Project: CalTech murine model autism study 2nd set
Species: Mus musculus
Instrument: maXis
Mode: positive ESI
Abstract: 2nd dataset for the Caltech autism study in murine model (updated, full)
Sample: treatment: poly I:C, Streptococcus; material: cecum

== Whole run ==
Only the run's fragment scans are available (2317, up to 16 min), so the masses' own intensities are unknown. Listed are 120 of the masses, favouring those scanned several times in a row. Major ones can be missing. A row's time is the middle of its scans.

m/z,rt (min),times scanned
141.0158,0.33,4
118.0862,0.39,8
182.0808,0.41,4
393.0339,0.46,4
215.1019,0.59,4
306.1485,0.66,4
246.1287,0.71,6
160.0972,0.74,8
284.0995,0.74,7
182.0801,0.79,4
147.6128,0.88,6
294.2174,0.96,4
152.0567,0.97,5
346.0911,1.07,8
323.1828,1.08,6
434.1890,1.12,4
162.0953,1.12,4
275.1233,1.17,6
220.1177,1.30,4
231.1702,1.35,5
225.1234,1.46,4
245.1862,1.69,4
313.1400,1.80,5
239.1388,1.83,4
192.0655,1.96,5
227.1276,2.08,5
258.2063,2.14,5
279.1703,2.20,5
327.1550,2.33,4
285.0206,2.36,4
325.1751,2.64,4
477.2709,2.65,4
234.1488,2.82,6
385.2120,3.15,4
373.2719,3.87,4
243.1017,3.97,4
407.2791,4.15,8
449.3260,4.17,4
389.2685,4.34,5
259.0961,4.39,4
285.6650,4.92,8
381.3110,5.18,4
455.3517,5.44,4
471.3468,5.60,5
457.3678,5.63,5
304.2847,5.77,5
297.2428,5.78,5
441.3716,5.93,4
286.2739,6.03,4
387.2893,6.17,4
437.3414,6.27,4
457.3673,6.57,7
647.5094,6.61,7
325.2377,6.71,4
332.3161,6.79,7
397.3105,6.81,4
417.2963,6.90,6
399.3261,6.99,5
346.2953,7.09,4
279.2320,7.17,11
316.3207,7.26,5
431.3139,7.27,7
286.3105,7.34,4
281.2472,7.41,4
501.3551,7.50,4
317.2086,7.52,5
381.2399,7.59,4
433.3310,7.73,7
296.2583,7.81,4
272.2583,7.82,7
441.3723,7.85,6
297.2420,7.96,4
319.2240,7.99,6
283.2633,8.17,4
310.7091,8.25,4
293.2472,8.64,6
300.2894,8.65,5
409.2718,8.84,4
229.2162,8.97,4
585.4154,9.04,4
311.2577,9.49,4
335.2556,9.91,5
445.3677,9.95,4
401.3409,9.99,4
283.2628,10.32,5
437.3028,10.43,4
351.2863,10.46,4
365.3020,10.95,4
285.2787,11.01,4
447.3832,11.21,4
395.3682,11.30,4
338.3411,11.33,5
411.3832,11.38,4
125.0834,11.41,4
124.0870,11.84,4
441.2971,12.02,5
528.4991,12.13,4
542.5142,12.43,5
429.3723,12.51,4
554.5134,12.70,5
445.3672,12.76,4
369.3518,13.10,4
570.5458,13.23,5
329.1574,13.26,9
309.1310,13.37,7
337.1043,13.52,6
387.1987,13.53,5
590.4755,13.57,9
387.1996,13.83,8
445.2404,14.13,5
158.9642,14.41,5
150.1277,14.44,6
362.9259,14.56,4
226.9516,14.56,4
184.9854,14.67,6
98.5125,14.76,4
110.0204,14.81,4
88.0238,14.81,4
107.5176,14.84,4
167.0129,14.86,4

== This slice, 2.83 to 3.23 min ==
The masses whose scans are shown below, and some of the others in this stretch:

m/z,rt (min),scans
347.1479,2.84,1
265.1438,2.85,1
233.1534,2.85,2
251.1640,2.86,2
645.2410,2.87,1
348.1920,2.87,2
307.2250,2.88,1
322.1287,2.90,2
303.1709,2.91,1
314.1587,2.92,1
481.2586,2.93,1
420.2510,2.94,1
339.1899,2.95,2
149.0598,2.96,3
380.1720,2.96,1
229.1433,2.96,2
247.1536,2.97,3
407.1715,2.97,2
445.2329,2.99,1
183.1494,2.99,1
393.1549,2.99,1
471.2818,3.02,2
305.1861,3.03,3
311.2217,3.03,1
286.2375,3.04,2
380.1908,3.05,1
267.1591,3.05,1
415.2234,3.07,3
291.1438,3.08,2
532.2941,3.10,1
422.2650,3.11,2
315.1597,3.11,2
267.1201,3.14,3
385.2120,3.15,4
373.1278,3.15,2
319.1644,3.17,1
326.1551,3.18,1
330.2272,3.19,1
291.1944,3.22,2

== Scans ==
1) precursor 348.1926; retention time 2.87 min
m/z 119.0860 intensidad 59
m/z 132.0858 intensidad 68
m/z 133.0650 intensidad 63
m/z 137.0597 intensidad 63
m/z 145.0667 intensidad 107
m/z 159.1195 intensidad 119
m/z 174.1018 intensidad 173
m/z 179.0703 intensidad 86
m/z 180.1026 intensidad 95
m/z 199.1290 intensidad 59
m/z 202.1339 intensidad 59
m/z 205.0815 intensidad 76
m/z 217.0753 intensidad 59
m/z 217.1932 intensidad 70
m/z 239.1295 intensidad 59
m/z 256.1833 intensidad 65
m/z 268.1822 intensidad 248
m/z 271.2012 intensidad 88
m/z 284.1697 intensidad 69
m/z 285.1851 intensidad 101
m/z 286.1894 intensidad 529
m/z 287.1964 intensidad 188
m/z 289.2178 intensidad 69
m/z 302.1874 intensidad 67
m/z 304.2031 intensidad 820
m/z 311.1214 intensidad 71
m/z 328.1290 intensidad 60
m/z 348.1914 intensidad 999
Ion formula probably C18H26N3O4+. Estimated probability 0.61.
Peak formulas, by exact mass:
- 119.0860: C9H11+
- 133.0650: C9H9O+
- 137.0597: C8H9O2+
- 174.1018: C10H12N3+
- 179.0703: C10H11O3+
- 180.1026: C10H14NO2+
- 202.1339: C12H16N3+
- 217.0753: C15H9N2+
- 239.1295: C13H19O4+
- 268.1822: C17H22N3+
- 285.1851: C17H23N3O+•
- 302.1874: C17H24N3O2+
- 304.2031: C17H26N3O2+
- 348.1914: C18H26N3O4+ (precursor)

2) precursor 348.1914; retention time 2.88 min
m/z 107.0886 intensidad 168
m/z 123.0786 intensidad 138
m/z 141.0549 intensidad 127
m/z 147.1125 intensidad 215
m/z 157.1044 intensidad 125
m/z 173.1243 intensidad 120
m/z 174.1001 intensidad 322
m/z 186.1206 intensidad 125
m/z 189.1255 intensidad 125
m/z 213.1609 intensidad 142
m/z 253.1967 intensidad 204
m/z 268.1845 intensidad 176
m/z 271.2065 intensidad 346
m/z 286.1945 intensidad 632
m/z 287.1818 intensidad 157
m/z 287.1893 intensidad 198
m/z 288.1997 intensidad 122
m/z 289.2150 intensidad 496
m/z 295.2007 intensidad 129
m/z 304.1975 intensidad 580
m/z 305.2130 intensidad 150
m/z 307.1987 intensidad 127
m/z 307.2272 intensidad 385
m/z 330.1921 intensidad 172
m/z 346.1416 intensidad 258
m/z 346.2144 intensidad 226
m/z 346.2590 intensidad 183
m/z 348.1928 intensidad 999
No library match. No confident formula. Low-mass fragments fit 147.1125 C6H15N2O2+.

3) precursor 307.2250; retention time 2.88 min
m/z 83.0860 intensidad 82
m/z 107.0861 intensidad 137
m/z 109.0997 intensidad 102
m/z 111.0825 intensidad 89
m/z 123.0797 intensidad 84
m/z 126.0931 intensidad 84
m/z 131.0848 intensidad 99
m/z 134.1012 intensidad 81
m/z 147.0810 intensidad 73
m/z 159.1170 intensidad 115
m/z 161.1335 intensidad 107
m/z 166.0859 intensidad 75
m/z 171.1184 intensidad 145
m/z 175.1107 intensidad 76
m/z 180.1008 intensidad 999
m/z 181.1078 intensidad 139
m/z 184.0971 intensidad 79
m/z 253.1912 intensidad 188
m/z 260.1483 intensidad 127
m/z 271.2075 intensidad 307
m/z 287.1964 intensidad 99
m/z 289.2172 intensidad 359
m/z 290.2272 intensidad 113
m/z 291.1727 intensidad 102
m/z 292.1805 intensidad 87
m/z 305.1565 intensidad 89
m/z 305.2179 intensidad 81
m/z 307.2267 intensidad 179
The ion is C19H31O3+. This scan alone may not settle the call.

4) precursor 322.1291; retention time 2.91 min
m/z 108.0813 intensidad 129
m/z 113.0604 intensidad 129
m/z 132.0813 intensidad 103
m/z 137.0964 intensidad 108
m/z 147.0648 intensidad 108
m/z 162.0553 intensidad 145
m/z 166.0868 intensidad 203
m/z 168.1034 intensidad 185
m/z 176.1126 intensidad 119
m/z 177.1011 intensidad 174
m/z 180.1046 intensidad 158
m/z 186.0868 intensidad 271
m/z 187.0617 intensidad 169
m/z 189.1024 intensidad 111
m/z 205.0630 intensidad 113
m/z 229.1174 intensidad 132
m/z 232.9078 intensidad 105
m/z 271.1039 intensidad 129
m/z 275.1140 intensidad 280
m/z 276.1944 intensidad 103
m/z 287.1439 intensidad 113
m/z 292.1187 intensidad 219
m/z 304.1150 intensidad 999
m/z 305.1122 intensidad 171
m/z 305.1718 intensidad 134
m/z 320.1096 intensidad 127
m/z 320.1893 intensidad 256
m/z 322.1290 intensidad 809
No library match. No confident formula. Neutral losses: CH2O to 292.1187. Low-mass fragments fit 132.0813 C9H10N+, 113.0604 C6H9O2+, 108.0813 C7H10N+.

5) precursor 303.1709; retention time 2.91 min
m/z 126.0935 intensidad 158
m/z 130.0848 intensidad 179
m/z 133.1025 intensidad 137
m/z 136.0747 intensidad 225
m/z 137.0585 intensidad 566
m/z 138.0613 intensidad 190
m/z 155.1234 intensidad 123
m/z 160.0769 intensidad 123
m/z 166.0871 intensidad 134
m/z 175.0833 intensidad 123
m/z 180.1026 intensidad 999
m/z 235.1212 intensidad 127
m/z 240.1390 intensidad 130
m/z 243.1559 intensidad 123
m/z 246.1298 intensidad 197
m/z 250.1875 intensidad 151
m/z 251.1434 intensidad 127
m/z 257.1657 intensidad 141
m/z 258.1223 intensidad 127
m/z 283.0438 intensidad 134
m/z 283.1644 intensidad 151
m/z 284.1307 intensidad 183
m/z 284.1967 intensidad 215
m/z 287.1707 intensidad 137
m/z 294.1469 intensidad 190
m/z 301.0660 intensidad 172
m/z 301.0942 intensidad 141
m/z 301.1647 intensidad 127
Ion C17H23N2O3+, likely [M+H]+ of C17H22N2O3; structure open.

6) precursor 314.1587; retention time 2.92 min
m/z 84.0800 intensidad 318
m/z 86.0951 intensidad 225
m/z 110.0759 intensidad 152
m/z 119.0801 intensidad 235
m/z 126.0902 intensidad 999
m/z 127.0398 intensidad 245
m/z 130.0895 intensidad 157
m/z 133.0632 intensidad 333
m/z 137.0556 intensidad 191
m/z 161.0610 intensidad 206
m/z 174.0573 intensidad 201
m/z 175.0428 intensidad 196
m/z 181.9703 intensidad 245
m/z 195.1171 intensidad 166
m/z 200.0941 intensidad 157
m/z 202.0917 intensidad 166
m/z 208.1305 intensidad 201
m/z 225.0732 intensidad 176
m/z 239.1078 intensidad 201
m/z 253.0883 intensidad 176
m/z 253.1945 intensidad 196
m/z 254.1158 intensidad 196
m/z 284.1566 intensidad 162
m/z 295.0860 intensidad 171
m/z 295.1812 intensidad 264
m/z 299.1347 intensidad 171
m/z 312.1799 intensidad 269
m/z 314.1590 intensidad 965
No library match. No confident formula. Low-mass fragments fit 86.0951 C5H12N+, 84.0800 C5H10N+.

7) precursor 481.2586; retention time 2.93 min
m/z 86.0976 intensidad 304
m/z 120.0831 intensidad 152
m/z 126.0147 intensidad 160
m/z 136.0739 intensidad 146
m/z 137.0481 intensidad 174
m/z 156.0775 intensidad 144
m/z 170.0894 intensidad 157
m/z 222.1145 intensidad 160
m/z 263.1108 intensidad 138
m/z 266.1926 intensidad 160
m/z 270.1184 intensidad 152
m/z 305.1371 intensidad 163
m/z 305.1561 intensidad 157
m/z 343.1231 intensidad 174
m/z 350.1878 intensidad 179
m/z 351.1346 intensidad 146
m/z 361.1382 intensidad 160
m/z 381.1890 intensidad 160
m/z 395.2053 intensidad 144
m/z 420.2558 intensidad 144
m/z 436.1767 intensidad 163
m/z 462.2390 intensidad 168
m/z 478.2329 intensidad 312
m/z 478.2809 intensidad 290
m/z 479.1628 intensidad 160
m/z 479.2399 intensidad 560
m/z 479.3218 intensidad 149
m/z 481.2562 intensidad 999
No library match. No confident formula. Low-mass fragments fit 86.0976 C5H12N+.

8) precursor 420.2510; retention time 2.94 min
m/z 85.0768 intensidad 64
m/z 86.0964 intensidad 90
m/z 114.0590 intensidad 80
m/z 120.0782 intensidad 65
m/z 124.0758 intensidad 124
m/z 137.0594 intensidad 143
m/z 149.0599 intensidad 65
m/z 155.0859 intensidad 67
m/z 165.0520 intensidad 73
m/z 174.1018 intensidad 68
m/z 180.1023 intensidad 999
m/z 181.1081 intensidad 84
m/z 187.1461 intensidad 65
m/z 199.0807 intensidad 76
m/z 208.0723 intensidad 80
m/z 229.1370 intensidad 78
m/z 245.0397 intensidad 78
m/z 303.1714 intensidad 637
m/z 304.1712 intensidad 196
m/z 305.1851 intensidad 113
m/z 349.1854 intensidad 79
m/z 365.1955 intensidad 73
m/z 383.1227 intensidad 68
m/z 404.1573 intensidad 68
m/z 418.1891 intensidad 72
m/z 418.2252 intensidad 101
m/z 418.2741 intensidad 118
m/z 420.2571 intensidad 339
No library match. Candidate ion formulas, none certain: C18H40NNaO6P+, score 0.09. Low-mass fragments fit 155.0859 C12H11+, 86.0964 C5H12N+, 85.0768 C4H9N2+.

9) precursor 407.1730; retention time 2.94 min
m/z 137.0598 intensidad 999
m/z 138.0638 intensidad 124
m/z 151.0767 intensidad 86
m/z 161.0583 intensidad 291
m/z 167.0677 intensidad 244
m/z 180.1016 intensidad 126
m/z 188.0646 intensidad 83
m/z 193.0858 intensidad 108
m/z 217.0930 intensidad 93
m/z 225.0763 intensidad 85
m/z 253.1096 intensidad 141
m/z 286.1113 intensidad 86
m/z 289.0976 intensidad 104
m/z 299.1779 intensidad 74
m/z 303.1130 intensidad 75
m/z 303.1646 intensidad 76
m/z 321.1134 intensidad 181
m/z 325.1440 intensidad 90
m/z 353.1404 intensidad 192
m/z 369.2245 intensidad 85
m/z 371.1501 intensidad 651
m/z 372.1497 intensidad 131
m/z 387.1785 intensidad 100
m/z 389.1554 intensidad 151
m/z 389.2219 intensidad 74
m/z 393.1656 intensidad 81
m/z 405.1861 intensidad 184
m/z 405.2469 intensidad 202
Ion C21H27O8+, likely [M+H]+ of C21H26O8; structure open. This scan alone may not settle the call. Estimated probability 0.79.
Peak formulas, by exact mass:
- 137.0598: C8H9O2+
- 193.0858: C11H13O3+
- 225.0763: C11H13O5+
- 321.1134: C20H17O4+
- 325.1440: C20H21O4+
- 353.1404: C21H21O5+
- 371.1501: C21H23O6+

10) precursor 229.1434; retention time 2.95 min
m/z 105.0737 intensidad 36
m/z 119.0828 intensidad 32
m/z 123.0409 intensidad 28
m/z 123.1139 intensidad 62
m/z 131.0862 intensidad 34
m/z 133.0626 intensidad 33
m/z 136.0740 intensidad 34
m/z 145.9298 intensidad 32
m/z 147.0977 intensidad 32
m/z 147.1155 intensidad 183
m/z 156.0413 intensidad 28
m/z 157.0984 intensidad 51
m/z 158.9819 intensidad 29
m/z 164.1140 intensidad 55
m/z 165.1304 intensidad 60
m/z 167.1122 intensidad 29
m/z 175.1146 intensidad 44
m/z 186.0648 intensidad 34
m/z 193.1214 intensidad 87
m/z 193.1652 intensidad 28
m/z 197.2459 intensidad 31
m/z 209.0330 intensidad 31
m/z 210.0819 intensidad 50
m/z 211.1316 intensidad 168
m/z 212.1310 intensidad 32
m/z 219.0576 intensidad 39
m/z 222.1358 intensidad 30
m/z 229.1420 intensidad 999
The ion is C12H21O4+.

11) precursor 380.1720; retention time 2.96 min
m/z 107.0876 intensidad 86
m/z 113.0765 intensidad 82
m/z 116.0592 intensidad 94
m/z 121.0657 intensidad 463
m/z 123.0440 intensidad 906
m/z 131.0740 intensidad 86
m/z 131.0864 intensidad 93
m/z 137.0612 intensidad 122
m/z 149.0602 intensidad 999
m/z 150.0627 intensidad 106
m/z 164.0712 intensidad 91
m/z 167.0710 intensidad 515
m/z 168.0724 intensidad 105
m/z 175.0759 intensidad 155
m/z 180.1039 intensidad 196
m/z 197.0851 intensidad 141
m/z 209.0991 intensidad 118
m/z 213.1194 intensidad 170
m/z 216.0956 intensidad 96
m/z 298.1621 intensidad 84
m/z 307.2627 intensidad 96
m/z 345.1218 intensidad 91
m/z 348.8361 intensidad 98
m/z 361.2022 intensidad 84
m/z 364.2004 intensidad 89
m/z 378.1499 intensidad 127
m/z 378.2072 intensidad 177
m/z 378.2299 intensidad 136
Ion formula probably C19H26NO7+. Estimated probability 0.84.
Peak formulas, by exact mass:
- 121.0657: C8H9O+
- 123.0440: C7H7O2+
- 131.0864: C10H11+
- 149.0602: C9H9O2+
- 164.0712: C9H10NO2+
- 167.0710: C9H11O3+
- 175.0759: C11H11O2+

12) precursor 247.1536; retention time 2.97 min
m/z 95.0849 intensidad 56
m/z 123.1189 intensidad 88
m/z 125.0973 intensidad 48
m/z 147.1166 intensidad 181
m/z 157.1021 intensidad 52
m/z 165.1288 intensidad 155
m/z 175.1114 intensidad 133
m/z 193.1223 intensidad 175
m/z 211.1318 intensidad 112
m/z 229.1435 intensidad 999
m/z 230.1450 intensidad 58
Ion C12H23O5+, likely [M+H]+ of C12H22O5; structure open. Estimated probability 0.96.
Peak formulas, by exact mass:
- 95.0849: C7H11+
- 125.0973: C8H13O+
- 147.1166: C11H15+
- 157.1021: C12H13+
- 175.1114: C12H15O+
- 193.1223: C12H17O2+
- 211.1318: C12H19O3+
- 229.1435: C12H21O4+

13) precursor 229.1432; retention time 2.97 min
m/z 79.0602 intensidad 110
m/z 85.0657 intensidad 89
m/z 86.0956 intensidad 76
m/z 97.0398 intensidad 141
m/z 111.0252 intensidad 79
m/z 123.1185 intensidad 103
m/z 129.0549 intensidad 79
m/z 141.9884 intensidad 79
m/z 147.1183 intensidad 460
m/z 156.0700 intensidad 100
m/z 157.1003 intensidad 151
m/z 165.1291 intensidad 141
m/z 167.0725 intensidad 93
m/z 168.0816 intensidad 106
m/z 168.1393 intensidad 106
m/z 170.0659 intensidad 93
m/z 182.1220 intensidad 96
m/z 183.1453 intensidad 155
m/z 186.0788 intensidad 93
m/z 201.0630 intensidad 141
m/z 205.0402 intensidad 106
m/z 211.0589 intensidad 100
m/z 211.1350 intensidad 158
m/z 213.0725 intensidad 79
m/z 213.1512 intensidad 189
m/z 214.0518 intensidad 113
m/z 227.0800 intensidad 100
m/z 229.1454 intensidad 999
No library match. No confident formula. Low-mass fragments fit 168.1393 C10H18NO+, 86.0956 C5H12N+, 85.0657 C5H9O+.

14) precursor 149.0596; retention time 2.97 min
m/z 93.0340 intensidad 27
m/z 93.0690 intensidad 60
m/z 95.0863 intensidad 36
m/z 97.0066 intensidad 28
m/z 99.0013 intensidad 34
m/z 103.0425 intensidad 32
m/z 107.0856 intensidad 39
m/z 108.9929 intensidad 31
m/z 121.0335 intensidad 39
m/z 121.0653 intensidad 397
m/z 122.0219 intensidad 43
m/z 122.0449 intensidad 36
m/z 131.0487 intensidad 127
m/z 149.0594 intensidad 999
Ion formula probably C9H9O2+. Estimated probability 0.72.
Peak formulas, by exact mass:
- 93.0340: C6H5O+
- 93.0690: C7H9+
- 121.0653: C8H9O+
- 131.0487: C9H7O+
- 149.0594: C9H9O2+ (precursor)

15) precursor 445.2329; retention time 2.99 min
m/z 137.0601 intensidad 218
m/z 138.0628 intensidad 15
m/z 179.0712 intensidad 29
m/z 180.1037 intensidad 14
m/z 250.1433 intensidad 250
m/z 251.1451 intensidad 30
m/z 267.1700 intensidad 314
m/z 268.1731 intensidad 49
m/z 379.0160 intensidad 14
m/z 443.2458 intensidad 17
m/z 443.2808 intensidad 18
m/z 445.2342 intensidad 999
Tentatively JBIR-94, COc1cc(CCC(=O)NCCCCNC(=O)CCc2ccc(O)c(OC)c2)ccc1O (C24H32N2O6, [M+H]+). Estimated probability 0.65. Likely class: Phenols.
Peak formulas, by exact mass:
- 137.0601: C8H9O2+
- 179.0712: C10H11O3+
- 250.1433: C14H20NO3+
- 267.1700: C14H23N2O3+
- 445.2342: C24H33N2O6+ (precursor)
Ranked candidates for C24H32N2O6 [M+H]+:
- JBIR-94, COc1cc(CCC(=O)NCCCCNC(=O)CCc2ccc(O)c(OC)c2)ccc1O 65%
- not listed 35%

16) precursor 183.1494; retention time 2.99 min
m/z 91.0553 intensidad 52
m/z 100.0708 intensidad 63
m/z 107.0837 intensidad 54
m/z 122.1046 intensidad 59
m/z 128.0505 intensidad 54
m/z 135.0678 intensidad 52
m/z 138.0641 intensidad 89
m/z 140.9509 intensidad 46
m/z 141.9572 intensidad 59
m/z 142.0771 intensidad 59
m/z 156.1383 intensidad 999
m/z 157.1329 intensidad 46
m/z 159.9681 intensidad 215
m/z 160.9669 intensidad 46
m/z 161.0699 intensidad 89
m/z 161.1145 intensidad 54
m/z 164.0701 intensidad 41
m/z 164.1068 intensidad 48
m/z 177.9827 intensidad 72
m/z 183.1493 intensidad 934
Ion C10H19N2O+, likely [M+H]+ of C10H18N2O; structure open. This scan alone may not settle the call. Estimated probability 0.86.
Peak formulas, by exact mass:
- 91.0553: C7H7+
- 156.1383: C9H18NO+
- 157.1329: C8H17N2O+
- 183.1493: C10H19N2O+ (precursor)

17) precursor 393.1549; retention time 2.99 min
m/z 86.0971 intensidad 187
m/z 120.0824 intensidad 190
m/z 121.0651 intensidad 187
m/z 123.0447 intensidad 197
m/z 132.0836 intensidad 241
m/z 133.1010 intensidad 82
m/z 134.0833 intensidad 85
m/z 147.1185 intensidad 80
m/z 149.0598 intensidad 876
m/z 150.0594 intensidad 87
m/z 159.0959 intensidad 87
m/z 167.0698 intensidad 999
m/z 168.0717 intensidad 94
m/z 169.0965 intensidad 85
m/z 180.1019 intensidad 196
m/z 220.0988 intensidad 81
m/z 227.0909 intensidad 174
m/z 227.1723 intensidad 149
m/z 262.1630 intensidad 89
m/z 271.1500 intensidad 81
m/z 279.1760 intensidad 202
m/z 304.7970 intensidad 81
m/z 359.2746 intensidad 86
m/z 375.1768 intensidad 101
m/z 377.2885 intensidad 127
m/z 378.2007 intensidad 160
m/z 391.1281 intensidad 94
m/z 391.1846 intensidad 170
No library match. No confident formula. Low-mass fragments fit 133.1010 C10H13+, 123.0447 C7H7O2+, 86.0971 C5H12N+.

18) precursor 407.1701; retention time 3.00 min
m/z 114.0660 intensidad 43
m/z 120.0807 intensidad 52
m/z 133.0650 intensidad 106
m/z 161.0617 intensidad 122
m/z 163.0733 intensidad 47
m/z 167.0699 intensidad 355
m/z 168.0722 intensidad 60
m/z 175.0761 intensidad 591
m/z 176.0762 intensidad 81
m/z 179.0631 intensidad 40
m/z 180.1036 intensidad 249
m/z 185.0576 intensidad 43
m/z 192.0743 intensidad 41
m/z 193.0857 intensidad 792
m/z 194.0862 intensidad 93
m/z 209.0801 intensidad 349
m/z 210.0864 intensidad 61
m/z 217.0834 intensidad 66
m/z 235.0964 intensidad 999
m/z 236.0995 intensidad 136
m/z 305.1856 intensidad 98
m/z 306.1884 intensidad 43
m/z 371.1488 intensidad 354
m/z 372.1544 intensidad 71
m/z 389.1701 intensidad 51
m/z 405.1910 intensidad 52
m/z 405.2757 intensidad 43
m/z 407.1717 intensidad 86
Ion C21H27O8+, likely [M+H]+ of C21H26O8; structure open. Estimated probability 0.89.
Peak formulas, by exact mass:
- 133.0650: C9H9O+
- 167.0699: C9H11O3+
- 175.0761: C11H11O2+
- 193.0857: C11H13O3+
- 209.0801: C11H13O4+
- 235.0964: C13H15O4+
- 371.1488: C21H23O6+
- 407.1717: C21H27O8+ (precursor)

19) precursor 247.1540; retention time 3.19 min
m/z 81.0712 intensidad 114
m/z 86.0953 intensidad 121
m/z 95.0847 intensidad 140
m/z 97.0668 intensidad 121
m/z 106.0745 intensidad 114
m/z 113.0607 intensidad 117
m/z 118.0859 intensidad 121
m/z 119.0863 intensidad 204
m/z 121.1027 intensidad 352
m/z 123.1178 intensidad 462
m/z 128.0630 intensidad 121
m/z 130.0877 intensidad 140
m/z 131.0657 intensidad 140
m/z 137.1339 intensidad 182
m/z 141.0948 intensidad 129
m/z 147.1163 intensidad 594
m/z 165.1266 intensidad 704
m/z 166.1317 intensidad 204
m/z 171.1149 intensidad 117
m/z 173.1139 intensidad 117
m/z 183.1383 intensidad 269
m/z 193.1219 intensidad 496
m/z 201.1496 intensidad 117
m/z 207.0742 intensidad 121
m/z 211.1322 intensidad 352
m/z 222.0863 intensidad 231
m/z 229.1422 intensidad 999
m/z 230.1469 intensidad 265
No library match. No confident formula. Neutral losses: H2O to 229.1422, 2 H2O to 211.1322, 3 H2O to 193.1219, CH2O2 + H2O to 183.1383. Low-mass fragments fit 123.1178 C9H15+, 119.0863 C9H11+, 113.0607 C6H9O2+, 86.0953 C5H12N+.

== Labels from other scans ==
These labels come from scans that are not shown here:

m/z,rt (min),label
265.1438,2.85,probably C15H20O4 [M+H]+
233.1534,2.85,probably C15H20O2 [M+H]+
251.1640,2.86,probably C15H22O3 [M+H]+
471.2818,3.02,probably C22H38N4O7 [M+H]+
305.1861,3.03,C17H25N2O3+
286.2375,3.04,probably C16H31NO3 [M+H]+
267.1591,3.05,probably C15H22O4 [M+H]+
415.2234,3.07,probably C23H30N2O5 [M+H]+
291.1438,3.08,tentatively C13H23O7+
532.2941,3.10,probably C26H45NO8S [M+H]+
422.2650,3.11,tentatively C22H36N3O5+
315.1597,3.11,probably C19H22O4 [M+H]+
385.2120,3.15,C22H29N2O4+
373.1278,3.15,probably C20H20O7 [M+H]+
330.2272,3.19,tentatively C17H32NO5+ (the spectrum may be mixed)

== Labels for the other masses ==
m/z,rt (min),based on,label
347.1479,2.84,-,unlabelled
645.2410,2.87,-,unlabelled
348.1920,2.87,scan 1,tentatively C18H26N3O4+
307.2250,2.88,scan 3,probably C19H31O3+
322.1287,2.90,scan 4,unlabelled
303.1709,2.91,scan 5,probably C17H22N2O3 [M+H]+
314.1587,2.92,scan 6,unlabelled
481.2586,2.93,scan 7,unlabelled
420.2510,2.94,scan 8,unlabelled
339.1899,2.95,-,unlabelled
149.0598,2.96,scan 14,tentatively C9H9O2+
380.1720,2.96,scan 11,tentatively C19H26NO7+
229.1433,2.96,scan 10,probably C12H21O4+
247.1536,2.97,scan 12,probably C12H22O5 [M+H]+
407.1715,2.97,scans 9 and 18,probably C21H26O8 [M+H]+
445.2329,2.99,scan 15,"tentatively JBIR-94, C24H32N2O6 [M+H]+"
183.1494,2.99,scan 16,probably C10H18N2O [M+H]+
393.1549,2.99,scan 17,unlabelled
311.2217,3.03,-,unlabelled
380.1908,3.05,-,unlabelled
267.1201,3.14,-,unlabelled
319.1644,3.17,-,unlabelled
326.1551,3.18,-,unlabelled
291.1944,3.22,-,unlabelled